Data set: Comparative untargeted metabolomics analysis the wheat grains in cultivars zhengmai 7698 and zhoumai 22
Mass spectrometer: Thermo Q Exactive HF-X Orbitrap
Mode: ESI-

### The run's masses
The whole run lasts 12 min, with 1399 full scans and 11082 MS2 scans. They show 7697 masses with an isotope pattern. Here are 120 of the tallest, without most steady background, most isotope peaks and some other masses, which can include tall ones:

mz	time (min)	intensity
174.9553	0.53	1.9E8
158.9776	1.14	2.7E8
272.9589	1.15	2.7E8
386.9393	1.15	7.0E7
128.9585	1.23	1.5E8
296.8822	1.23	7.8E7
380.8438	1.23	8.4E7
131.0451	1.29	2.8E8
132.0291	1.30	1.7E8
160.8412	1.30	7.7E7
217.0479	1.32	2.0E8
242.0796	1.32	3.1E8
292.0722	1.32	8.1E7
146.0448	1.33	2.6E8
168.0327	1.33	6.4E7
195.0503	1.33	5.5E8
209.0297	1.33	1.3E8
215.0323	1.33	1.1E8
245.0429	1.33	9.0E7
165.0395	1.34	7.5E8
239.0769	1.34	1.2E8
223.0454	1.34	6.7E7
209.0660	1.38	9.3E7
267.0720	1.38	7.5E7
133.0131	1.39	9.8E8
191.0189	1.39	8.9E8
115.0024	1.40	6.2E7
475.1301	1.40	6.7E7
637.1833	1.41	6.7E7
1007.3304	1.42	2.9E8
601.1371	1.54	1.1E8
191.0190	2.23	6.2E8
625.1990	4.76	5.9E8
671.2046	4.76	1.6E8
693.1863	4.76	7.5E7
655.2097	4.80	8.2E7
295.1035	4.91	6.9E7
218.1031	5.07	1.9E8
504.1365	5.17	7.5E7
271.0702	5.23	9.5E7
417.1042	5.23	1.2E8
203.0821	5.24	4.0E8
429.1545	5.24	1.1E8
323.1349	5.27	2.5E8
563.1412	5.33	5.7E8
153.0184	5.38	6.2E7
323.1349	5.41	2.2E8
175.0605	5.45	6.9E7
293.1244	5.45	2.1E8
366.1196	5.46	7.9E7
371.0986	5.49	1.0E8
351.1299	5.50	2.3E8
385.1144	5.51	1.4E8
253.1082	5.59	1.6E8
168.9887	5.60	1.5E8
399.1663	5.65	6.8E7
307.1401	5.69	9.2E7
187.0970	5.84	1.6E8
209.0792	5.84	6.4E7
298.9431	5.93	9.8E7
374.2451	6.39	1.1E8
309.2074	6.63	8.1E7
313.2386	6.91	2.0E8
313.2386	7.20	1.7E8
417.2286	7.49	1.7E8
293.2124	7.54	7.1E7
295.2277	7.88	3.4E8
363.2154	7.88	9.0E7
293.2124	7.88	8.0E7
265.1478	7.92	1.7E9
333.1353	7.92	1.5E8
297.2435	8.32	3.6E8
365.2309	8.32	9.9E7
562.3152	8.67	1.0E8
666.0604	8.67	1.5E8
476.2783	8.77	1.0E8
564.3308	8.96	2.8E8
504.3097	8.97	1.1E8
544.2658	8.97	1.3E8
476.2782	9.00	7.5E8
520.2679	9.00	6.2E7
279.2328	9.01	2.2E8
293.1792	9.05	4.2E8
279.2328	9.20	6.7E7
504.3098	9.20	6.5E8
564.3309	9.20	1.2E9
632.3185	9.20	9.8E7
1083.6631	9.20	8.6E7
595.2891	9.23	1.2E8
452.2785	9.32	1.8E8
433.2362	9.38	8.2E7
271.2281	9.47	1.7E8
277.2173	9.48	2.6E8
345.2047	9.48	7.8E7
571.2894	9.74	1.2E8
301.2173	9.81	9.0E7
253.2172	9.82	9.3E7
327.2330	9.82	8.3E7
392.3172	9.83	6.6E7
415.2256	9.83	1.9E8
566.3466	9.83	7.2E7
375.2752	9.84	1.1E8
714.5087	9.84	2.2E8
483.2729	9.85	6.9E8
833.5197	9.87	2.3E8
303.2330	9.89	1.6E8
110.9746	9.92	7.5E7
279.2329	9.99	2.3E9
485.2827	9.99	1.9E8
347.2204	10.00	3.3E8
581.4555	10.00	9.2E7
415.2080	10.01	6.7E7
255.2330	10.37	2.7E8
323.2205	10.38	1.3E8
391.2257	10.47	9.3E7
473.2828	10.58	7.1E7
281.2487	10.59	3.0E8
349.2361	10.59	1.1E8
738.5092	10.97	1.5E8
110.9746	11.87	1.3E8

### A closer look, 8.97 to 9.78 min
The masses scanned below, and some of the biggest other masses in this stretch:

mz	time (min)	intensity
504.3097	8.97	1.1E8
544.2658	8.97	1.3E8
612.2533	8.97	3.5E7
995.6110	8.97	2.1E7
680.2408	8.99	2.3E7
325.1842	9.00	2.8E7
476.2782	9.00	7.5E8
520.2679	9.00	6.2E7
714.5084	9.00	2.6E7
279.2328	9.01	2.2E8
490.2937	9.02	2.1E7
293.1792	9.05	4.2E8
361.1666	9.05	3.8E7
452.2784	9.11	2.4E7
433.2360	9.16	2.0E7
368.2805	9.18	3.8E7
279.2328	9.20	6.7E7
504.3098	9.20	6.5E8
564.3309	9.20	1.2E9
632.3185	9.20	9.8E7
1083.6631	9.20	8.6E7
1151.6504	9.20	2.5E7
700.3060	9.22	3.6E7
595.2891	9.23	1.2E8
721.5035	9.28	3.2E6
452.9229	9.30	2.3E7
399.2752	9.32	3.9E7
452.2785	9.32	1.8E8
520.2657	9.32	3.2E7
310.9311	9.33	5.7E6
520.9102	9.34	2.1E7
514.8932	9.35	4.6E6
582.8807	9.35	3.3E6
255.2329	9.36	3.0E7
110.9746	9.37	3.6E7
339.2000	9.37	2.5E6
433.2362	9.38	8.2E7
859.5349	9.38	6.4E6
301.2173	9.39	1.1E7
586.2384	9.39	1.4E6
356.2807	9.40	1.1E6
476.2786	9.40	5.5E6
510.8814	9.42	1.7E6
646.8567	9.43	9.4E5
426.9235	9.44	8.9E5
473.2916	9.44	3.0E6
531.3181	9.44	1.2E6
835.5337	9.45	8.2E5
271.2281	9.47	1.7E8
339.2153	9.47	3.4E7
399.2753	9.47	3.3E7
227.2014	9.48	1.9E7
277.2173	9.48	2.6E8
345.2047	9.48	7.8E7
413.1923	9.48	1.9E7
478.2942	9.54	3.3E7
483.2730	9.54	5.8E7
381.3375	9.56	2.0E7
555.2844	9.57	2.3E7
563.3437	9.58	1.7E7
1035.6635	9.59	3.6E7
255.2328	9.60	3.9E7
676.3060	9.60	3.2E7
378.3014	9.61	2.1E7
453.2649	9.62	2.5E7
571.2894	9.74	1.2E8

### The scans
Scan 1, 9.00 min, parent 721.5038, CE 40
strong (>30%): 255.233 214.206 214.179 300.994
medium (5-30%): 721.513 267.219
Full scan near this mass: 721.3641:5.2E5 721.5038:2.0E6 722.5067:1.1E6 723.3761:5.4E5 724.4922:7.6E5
Ion formula C38H74O10P-; adduct and structure open. A better scan would help confirm this. Much of the strong signal is not assigned to this ion.

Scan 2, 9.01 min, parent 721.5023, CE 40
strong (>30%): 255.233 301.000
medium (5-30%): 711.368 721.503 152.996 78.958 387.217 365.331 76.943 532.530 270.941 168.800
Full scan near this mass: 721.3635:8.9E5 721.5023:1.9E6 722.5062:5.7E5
Likely formula C38H75O10P ([M-H]-, ion C38H74O10P-).

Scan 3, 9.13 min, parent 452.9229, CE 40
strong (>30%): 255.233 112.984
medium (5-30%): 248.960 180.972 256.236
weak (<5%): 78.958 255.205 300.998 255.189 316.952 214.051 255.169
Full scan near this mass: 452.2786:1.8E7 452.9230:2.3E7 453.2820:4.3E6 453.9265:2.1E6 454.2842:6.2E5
Likely inorganic or metal-containing ion. Confidence 0.80.

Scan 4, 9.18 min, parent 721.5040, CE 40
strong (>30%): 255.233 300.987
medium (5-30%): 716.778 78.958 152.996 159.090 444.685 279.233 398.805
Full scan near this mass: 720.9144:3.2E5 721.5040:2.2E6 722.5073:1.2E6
Level 3: PG 16:0_16:0 | C38H75O10P | [M-H]-.
Annotated peaks:
- 78.958: O3P-
- 152.996: C3H6O5P-

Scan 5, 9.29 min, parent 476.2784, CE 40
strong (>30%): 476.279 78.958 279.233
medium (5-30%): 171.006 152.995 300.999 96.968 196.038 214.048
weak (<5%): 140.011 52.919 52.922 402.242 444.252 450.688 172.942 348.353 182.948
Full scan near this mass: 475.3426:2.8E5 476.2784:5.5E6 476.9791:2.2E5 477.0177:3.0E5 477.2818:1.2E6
Fragments are those of a lysophosphatidylethanolamine. Mass fits LPE 18:2, C23H44NO7P, as [M-H]-.
Annotated peaks:
- 78.958: O3P-
- 96.968: H2O4P-
- 140.011: C2H7NO4P-
- 152.995: C3H6O5P-
- 171.006: C3H8O6P-
- 196.038: C5H11NO5P-
- 476.279: C23H43NO7P- precursor

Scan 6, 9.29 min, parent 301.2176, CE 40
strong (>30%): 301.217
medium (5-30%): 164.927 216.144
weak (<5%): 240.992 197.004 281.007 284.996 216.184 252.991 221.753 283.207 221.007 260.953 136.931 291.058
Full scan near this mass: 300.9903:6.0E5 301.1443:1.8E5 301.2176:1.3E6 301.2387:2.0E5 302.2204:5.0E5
Best ion formula, uncertain: C20H29O2-.

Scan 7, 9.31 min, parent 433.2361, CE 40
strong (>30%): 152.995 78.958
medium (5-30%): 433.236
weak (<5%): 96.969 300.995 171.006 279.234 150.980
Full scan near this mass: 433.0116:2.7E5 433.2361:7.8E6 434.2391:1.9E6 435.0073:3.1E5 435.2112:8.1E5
Likely formula C21H39O7P ([M-H]-, ion C21H38O7P-). Confidence 1.00. Likely class: Glycerophospholipids.
Annotated peaks:
- 78.958: O3P-
- 96.969: H2O4P-
- 152.995: C3H6O5P-
- 433.236: C21H38O7P- precursor

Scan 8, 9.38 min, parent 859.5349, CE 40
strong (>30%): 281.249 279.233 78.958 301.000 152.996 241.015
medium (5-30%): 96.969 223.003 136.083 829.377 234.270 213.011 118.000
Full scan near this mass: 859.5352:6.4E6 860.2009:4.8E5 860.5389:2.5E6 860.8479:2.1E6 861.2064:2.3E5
Ion formula C45H80O13P-; adduct and structure open. A better scan would help confirm this.

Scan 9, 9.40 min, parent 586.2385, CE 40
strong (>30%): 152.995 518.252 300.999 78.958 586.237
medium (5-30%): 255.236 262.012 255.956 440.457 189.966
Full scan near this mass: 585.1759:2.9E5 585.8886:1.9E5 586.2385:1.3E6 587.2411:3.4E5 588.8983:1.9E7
Ranked ion formulas (unconfirmed): C22H41N3O13P-, score 0.11.

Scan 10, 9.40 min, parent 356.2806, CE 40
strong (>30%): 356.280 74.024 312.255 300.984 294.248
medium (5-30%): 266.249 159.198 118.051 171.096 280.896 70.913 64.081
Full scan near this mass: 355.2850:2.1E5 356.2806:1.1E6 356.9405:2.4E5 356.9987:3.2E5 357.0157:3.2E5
[M-H]- of C20H39NO4; a weak lead is Thr-C16:0, CCCCCCCCCCCCCCCC(=O)NC(C(=O)O)C(C)O or something close to it.

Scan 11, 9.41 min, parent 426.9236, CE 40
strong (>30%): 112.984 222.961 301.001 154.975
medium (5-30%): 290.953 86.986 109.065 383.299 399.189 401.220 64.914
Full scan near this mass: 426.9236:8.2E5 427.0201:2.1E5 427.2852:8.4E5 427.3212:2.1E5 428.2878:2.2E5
Likely inorganic or metal-containing ion. Confidence 0.80. The spectrum may be mixed.

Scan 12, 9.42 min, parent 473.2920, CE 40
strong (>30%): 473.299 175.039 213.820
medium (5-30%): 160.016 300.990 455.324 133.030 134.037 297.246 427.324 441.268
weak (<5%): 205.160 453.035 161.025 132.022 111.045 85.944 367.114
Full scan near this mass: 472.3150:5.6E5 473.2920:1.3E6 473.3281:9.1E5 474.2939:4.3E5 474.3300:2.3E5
No confident match or formula.

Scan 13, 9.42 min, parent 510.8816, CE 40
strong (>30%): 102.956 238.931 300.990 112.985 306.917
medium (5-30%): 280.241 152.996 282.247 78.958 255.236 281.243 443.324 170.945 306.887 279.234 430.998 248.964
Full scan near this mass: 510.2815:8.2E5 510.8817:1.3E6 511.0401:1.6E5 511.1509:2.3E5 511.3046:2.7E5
Likely inorganic or metal-containing ion. Confidence 0.80. The spectrum may be mixed.

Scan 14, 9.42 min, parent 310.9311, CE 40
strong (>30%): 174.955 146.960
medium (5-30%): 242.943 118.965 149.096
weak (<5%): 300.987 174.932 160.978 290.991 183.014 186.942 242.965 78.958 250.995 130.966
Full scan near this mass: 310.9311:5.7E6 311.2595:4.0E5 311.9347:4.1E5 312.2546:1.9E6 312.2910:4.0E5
Likely inorganic or metal-containing ion. Confidence 0.80.

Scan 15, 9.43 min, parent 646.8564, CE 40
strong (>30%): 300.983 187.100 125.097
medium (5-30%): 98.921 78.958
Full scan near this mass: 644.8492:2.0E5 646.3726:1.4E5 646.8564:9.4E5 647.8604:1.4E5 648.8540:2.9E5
Likely inorganic or metal-containing ion. Confidence 0.65.

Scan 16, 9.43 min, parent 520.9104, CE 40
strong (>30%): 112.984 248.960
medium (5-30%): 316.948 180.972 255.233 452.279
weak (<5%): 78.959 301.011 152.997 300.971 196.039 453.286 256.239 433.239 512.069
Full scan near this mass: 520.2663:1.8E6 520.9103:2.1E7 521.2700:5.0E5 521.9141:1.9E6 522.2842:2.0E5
Likely inorganic or metal-containing ion. Confidence 0.80.

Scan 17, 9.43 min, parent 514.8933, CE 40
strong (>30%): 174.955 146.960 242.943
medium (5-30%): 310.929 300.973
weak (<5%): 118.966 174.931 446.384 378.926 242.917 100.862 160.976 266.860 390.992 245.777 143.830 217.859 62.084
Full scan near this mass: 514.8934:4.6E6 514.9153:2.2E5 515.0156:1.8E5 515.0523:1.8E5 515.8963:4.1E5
Likely inorganic or metal-containing ion. A better scan would help confirm this. Confidence 0.78.

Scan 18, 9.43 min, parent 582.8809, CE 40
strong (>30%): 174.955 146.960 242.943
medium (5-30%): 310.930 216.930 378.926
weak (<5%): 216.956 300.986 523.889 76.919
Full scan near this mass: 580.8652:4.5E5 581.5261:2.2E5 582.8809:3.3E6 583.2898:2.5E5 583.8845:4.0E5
Likely inorganic or metal-containing ion. Confidence 0.80.

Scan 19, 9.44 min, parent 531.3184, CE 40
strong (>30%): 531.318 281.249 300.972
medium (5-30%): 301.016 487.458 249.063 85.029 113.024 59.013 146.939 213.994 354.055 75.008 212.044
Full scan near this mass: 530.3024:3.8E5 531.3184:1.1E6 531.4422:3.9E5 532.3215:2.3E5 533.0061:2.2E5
Unknown.

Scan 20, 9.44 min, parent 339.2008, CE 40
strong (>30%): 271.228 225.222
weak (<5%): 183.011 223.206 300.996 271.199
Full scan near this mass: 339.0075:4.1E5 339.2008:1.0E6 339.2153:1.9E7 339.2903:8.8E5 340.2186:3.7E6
Best ion formula, uncertain: C19H31O3S-. A better scan would help confirm this. The spectrum may be mixed.

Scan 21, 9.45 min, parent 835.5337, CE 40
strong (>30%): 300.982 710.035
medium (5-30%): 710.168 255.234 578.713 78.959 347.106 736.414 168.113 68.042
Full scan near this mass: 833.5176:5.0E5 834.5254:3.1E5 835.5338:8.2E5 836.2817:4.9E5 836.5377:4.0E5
Best ion formula, uncertain: C43H80O13P-.

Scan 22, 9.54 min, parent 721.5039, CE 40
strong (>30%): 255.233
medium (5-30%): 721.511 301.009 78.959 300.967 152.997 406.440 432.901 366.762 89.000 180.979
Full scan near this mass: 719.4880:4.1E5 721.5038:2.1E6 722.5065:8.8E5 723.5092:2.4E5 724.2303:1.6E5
Ion formula C38H74O10P-; adduct and structure open. A better scan would help confirm this.

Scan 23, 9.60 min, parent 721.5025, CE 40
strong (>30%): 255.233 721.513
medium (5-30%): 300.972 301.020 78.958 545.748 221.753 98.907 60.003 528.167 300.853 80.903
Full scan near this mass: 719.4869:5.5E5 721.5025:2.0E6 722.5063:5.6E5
Ion formula C38H74O10P-; adduct and structure open.

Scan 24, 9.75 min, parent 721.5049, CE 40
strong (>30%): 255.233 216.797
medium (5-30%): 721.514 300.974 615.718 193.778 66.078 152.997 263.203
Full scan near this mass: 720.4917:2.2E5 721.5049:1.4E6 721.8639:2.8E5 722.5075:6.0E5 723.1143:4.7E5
Ion formula C38H74O10P-; adduct and structure open. A better scan would help confirm this.

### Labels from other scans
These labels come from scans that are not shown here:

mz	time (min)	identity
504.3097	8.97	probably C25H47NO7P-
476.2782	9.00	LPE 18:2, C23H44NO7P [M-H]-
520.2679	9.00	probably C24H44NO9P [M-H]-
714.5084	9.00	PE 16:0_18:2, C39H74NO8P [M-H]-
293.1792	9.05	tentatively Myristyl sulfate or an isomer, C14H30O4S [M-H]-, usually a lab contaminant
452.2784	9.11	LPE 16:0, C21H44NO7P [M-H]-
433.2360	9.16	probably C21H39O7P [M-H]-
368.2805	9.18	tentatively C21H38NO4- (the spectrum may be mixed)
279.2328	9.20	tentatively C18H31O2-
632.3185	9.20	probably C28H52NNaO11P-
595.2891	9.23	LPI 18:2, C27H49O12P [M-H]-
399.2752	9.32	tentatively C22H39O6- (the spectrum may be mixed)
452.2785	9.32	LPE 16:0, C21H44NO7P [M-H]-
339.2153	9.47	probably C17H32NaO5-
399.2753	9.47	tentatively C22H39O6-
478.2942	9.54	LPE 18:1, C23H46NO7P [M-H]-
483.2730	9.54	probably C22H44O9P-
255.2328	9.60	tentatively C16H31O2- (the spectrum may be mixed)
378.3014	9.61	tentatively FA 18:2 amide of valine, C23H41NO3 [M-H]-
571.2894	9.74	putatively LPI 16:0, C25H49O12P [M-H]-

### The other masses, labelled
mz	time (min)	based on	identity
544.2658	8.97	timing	probably [M-H+HCOONa]- of the molecule that gives 476.2782 (LPE 18:2)
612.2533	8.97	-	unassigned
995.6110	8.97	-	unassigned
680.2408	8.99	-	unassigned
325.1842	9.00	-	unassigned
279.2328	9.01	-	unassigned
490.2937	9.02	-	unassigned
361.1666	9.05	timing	probably [M-H+HCOONa]- of the molecule that gives 293.1792 (tentatively Myristyl sulfate or an isomer), usually a lab contaminant
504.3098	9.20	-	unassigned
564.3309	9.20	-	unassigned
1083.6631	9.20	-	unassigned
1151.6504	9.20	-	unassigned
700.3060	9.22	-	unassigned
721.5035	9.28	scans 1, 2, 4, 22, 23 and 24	PG 16:0_16:0 or its isomer BMP, C38H75O10P [M-H]-
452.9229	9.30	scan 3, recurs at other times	probably an inorganic or metal-containing ion (perhaps background, or a peak's tail)
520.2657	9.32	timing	probably [M-H+HCOONa]- of the molecule that gives 452.2785 (LPE 16:0)
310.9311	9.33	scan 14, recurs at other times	probably an inorganic or metal-containing ion (perhaps background, or a peak's tail)
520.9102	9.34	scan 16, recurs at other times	probably an inorganic or metal-containing ion (perhaps background, or a peak's tail)
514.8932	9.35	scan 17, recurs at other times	probably an inorganic or metal-containing ion (perhaps background, or a peak's tail)
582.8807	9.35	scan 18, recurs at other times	probably an inorganic or metal-containing ion (perhaps background, or a peak's tail)
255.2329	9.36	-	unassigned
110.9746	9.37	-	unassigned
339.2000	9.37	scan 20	tentatively C19H31O3S- (the spectrum may be mixed)
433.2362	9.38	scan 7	probably C21H39O7P [M-H]-
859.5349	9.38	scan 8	probably C45H80O13P-
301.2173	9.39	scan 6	tentatively C20H29O2-
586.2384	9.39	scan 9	unassigned
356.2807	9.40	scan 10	tentatively Thr-C16:0 or an isomer, C20H39NO4 [M-H]-
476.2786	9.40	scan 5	LPE 18:2, C23H44NO7P [M-H]-
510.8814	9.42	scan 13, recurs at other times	probably an inorganic or metal-containing ion (perhaps background, or a peak's tail)
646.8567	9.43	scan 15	probably an inorganic or metal-containing ion
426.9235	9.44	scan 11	probably an inorganic or metal-containing ion
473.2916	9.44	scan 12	unassigned
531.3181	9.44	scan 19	unassigned
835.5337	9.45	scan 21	tentatively C43H80O13P-
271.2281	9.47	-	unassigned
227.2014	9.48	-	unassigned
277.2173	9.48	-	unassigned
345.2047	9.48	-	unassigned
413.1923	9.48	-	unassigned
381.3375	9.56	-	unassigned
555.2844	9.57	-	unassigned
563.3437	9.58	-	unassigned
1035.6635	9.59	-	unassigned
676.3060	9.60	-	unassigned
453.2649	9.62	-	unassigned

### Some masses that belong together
- At 9.00 min, 2 masses probably come from one molecule, LPE 18:2 (C23H44NO7P): 476.2782 [M-H]- and 544.2658 [M-H+HCOONa]-.
- At 9.05 min, 2 masses probably come from one molecule, tentatively Myristyl sulfate or an isomer (C14H30O4S), usually a lab contaminant: 293.1792 [M-H]- and 361.1666 [M-H+HCOONa]-.
- At 9.32 min, 2 masses probably come from one molecule, LPE 16:0 (C21H44NO7P): 452.2785 [M-H]- and 520.2657 [M-H+HCOONa]-.